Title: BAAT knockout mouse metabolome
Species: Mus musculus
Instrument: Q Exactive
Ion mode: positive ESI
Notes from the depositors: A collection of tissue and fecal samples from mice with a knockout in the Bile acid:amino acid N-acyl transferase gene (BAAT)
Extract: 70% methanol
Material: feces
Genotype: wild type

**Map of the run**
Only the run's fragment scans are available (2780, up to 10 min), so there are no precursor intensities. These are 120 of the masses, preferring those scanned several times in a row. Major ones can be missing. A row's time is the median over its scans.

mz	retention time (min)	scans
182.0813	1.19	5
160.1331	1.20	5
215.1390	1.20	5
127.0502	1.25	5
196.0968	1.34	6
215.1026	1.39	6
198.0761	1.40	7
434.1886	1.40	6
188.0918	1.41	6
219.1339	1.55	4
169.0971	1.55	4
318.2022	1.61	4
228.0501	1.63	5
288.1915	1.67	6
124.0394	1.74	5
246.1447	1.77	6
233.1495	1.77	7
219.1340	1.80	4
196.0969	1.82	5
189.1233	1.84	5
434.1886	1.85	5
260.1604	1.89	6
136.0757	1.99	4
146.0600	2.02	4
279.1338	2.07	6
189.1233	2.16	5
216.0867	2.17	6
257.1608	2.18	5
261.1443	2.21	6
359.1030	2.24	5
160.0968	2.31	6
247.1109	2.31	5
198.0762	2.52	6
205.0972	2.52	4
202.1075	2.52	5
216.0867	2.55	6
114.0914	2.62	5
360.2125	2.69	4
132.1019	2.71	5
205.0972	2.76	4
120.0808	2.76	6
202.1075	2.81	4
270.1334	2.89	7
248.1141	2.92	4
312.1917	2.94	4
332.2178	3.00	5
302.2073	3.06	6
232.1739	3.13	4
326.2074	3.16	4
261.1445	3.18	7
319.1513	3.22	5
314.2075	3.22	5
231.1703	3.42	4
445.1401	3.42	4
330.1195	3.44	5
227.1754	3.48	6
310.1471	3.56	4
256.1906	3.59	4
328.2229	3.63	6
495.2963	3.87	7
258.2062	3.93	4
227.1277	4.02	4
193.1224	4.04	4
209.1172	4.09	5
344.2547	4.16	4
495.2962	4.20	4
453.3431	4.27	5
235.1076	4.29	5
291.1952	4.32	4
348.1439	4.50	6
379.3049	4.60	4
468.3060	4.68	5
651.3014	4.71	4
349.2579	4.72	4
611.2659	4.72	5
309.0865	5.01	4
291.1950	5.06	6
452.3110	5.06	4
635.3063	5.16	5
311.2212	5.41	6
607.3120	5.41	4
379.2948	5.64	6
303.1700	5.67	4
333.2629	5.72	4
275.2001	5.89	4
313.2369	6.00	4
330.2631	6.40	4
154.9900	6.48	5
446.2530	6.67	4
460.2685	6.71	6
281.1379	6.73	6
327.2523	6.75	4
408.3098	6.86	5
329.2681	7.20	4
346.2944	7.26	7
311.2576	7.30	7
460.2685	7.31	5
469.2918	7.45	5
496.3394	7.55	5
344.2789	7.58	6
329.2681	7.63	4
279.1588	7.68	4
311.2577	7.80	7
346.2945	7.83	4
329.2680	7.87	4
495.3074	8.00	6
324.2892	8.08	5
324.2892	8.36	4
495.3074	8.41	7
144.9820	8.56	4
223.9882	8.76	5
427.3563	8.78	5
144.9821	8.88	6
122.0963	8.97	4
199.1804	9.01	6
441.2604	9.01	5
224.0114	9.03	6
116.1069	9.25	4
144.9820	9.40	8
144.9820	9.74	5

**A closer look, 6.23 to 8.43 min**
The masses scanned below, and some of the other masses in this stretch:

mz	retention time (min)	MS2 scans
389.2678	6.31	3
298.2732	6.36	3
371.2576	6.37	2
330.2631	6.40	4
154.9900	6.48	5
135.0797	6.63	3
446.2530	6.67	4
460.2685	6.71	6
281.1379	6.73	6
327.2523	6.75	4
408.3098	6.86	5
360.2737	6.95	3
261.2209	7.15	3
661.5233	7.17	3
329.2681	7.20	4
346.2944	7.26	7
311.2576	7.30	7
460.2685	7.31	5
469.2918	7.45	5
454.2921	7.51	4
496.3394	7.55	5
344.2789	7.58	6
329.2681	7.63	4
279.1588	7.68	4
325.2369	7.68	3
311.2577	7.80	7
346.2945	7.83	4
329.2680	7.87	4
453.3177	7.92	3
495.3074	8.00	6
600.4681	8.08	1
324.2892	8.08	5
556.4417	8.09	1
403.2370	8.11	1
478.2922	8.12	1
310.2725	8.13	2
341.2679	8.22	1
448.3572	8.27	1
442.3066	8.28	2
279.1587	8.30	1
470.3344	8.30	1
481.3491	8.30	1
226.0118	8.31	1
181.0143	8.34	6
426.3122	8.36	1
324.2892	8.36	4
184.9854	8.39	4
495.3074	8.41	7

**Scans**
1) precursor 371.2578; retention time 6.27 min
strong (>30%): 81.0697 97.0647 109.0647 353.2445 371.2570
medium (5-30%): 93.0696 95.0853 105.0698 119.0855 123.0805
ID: Ion C24H35O3+, likely [M+H]+ of C24H34O3; structure open. (p = 0.78). Class: Steroids and steroid derivatives. This scan alone may not settle the call.
Peaks:
- 81.0697 C6H9+
- 93.0696 C7H9+
- 95.0853 C7H11+
- 97.0647 C6H9O+
- 105.0698 C8H9+
- 109.0647 C7H9O+
- 119.0855 C9H11+
- 123.0805 C8H11O+
- 371.2570 C24H35O3+ precursor
Chance of each structure:
- 3-oxochola-4,6-dien-24-oate, CC(CCC(=O)O)C1CCC2C3C=CC4=CC(=O)CCC4(C)C3CCC12C as [M+H]+, p=36%
- CCC1CC2=CC(=O)CCC2(C)C2CCC3(C)C(CCC34CCC(=O)O4)C12 as [M+H]+, p=6%
- 12beta-Hydroxy-3-oxochol-4-en-24-oic Acid, CC(CCC(=O)O)C1CCC2C3CCC4=CC(=O)CCC4(C)C3CC(O)C12C as [M+H-H2O]+, p=5%
- C=CCC1CC2=CC(=O)CCC2(C)C2CCC3(C)C(CC(=O)O)CCC3C12 as [M+H]+, p=4%
- other, p=49%

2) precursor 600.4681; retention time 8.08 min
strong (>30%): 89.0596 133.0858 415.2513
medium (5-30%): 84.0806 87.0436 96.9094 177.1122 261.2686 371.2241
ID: [M+NH4]+ of C30H62O10; probably Polidocanol, CCCCCCCCCCCCOCCOCCOCCOCCOCCOCCOCCOCCOCCO or a near isomer. (p = 0.84). Class: Organooxygen compounds.
Peaks:
- 87.0436 C4H7O2+
- 89.0596 C4H9O2+
- 133.0858 C6H13O3+
- 177.1122 C8H17O4+

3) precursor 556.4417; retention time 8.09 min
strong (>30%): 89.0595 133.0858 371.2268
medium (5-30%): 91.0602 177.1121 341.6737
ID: [M+NH4]+ of C28H58O9; probably Octaethylene glycol monododecyl ether, CCCCCCCCCCCCOCCOCCOCCOCCOCCOCCOCCOCCO or a near isomer. (p = 0.75). Class: Organooxygen compounds.
Peaks:
- 89.0595 C4H9O2+
- 133.0858 C6H13O3+
- 177.1121 C8H17O4+
- 371.2268 C16H35O9+

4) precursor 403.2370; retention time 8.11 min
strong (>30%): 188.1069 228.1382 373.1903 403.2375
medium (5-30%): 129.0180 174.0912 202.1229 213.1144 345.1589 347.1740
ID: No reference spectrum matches. Ranked ion formulas (unconfirmed): C26H31N2O2+, score 0.65. Assuming C26H31N2O2+: fragment formulas: 373.1903 C24H25N2O2+, 347.1740 C22H23N2O2+, 345.1589 C22H21N2O2+, 228.1382 C15H18NO+, 202.1229 C13H16NO+, 188.1069 C12H14NO+, 174.0912 C11H12NO+. Losses from the precursor: C4H8 to 347.1740.

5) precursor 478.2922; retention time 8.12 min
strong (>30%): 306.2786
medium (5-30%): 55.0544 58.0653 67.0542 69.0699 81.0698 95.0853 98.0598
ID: [M+H]+ of C23H44NO7P; probably GP-NAE 18:2, CCCCCC=CCC=CCCCCCCCC(=O)NCCOP(=O)(O)OCC(O)CO or a near isomer. (p = 0.73). Class: Glycerophospholipids.
Peaks:
- 55.0544 C4H7+
- 58.0653 C3H8N+
- 67.0542 C5H7+
- 69.0699 C5H9+
- 81.0698 C6H9+
- 95.0853 C7H11+
- 98.0598 C5H8NO+
- 306.2786 C20H36NO+

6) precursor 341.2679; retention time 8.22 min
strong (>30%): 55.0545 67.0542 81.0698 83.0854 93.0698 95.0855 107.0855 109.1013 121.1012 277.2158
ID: Ion C20H37O4+, likely [M+H]+ of C20H36O4; structure open. (p = 0.85). Class: Fatty Acyls.
Peaks:
- 55.0545 C4H7+
- 67.0542 C5H7+
- 81.0698 C6H9+
- 83.0854 C6H11+
- 93.0698 C7H9+
- 95.0855 C7H11+
- 107.0855 C8H11+
- 109.1013 C8H13+
- 121.1012 C9H13+
- 277.2158 C18H29O2+
Chance of each structure for C20H36O4 [M+H]+:
- dimethyl (E)-octadec-9-enedioate, COC(=O)CCCCCCCC=CCCCCCCCC(=O)OC, p=43%
- other, p=57%

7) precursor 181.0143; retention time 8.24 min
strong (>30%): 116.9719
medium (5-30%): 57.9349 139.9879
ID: Reads as inorganic or metal-containing ion. (p = 0.80)

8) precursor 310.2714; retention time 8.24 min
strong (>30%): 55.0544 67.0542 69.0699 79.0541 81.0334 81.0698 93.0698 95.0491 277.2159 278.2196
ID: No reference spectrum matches. No formula scored well. By mass alone: 95.0491 C6H7O+, 93.0698 C7H9+, 81.0698 C6H9+, 81.0334 C5H5O+, 79.0541 C6H7+, 69.0699 C5H9+, 67.0542 C5H7+, 55.0544 C4H7+.

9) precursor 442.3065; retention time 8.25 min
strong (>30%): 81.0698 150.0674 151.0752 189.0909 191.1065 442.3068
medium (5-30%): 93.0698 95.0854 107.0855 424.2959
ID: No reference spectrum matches. Ranked ion formulas (unconfirmed): C26H40N3O3+, score 0.78. Top candidate: [M+H]+ of C26H39N3O3. Assuming C26H40N3O3+: assigned ions: 424.2959 C26H38N3O2+, 191.1065 C12H15O2+, 189.0909 C12H13O2+, 151.0752 C9H11O2+, 107.0855 C8H11+, 95.0854 C7H11+, 93.0698 C7H9+, 81.0698 C6H9+. Losses from the precursor: H2O to 424.2959.

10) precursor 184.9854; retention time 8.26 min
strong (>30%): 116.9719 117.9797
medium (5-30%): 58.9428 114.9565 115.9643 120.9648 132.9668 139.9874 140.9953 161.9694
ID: Reads as inorganic or metal-containing ion. (p = 0.80)

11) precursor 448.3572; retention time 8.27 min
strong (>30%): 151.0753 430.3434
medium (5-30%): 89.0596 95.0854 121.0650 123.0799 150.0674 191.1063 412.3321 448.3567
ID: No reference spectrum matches. No formula scored well. By mass alone: 121.0650 C8H9O+, 95.0854 C7H11+, 89.0596 C4H9O2+.

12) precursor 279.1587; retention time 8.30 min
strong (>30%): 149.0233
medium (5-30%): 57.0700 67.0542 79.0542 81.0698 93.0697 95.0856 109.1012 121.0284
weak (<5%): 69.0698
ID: [M+H]+ of C16H22O4; a weak lead is Dibutyl phthalate, CCCCOC(=O)c1ccccc1C(=O)OCCCC or something close to it. (p = 0.65). Class: Benzene and substituted derivatives.
Peaks:
- 57.0700 C4H9+
- 67.0542 C5H7+
- 69.0698 C5H9+
- 79.0542 C6H7+
- 81.0698 C6H9+
- 93.0697 C7H9+
- 95.0856 C7H11+
- 109.1012 C8H13+
- 121.0284 C7H5O2+
- 149.0233 C8H5O3+

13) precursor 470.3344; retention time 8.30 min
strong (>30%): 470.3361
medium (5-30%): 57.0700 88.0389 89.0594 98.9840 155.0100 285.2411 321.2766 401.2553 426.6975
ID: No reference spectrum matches. No formula scored well. By mass alone: 89.0594 C4H9O2+, 88.0389 C3H6NO2+, 57.0700 C4H9+. Possible markers: 89.0594 (polyethylene glycol unit).

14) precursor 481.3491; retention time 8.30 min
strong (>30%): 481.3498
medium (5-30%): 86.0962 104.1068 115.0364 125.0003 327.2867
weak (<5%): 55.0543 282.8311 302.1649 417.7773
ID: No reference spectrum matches. No formula scored well. By mass alone: 104.1068 C5H14NO+, 86.0962 C5H12N+, 55.0543 C4H7+. Possible markers: 104.1068 (choline), 86.0962 (leucine or isoleucine immonium).

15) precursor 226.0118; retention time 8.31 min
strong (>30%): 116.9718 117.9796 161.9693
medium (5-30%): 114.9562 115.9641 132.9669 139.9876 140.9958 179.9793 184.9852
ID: Reads as inorganic or metal-containing ion. (p = 0.80)

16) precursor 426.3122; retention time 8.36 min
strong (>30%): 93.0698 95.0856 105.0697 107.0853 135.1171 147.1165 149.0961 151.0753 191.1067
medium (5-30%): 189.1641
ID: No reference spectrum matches. Ranked ion formulas (unconfirmed): C26H40N3O2+, score 0.52. Top candidate: [M+H]+ of C26H39N3O2. Assuming C26H40N3O2+: assigned ions: 191.1067 C12H15O2+, 189.1641 C14H21+, 151.0753 C9H11O2+, 149.0961 C10H13O+, 147.1165 C11H15+, 135.1171 C10H15+, 107.0853 C8H11+, 105.0697 C8H9+, 95.0856 C7H11+, 93.0698 C7H9+.

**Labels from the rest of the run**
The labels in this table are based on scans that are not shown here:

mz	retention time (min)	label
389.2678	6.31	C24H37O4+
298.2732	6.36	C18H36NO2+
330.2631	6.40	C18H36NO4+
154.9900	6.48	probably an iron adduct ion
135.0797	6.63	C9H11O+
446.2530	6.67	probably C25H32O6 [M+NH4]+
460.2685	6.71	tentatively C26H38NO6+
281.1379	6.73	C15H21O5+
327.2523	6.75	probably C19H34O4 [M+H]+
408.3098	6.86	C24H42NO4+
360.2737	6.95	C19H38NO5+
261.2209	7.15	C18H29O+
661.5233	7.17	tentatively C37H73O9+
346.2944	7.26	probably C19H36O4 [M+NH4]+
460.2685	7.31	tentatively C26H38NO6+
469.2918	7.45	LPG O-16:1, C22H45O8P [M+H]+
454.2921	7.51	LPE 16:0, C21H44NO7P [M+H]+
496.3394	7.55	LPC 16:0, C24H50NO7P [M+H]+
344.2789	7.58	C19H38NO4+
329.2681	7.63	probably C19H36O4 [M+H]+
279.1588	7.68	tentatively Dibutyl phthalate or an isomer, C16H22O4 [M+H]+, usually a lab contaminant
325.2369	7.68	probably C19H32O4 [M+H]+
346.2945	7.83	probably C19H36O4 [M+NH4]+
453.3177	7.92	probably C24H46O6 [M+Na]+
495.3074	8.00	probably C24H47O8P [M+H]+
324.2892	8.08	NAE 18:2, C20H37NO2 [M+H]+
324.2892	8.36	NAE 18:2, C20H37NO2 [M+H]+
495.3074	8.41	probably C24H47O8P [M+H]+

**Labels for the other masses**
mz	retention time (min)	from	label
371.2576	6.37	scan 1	probably C24H34O3 [M+H]+
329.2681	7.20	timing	probably [M+H]+ of the molecule that gives 346.2944 (C19H36O4)
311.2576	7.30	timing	probably [M+H-H2O]+ of the molecule that gives 346.2944 (C19H36O4)
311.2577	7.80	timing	probably [M+H-H2O]+ of the molecule that gives 346.2945 (C19H36O4)
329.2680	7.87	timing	probably [M+H]+ of the molecule that gives 346.2945 (C19H36O4)
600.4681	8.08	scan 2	likely Polidocanol or an isomer, C30H62O10 [M+NH4]+, usually a lab contaminant
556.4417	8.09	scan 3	likely Octaethylene glycol monododecyl ether or an isomer, C28H58O9 [M+NH4]+, usually a lab contaminant
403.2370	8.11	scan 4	unknown
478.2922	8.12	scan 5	likely GP-NAE 18:2 or an isomer, C23H44NO7P [M+H]+
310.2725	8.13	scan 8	unknown
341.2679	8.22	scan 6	probably C20H36O4 [M+H]+
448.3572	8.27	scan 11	unknown
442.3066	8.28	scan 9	unknown
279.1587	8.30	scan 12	tentatively Dibutyl phthalate or an isomer, C16H22O4 [M+H]+, usually a lab contaminant
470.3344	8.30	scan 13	unknown
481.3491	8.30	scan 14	unknown
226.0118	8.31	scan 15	probably an inorganic or metal-containing ion
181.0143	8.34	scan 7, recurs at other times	probably an inorganic or metal-containing ion (perhaps background, or a peak's tail)
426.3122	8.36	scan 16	unknown
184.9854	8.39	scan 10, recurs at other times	probably an inorganic or metal-containing ion (perhaps background, or a peak's tail)

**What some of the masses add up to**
- At 7.26 min, 3 masses probably come from one molecule, C19H36O4: 346.2944 [M+NH4]+, 329.2681 [M+H]+ and 311.2576 [M+H-H2O]+.
- At 7.83 min, 3 masses probably come from one molecule, C19H36O4: 346.2945 [M+NH4]+, 329.2680 [M+H]+ and 311.2577 [M+H-H2O]+.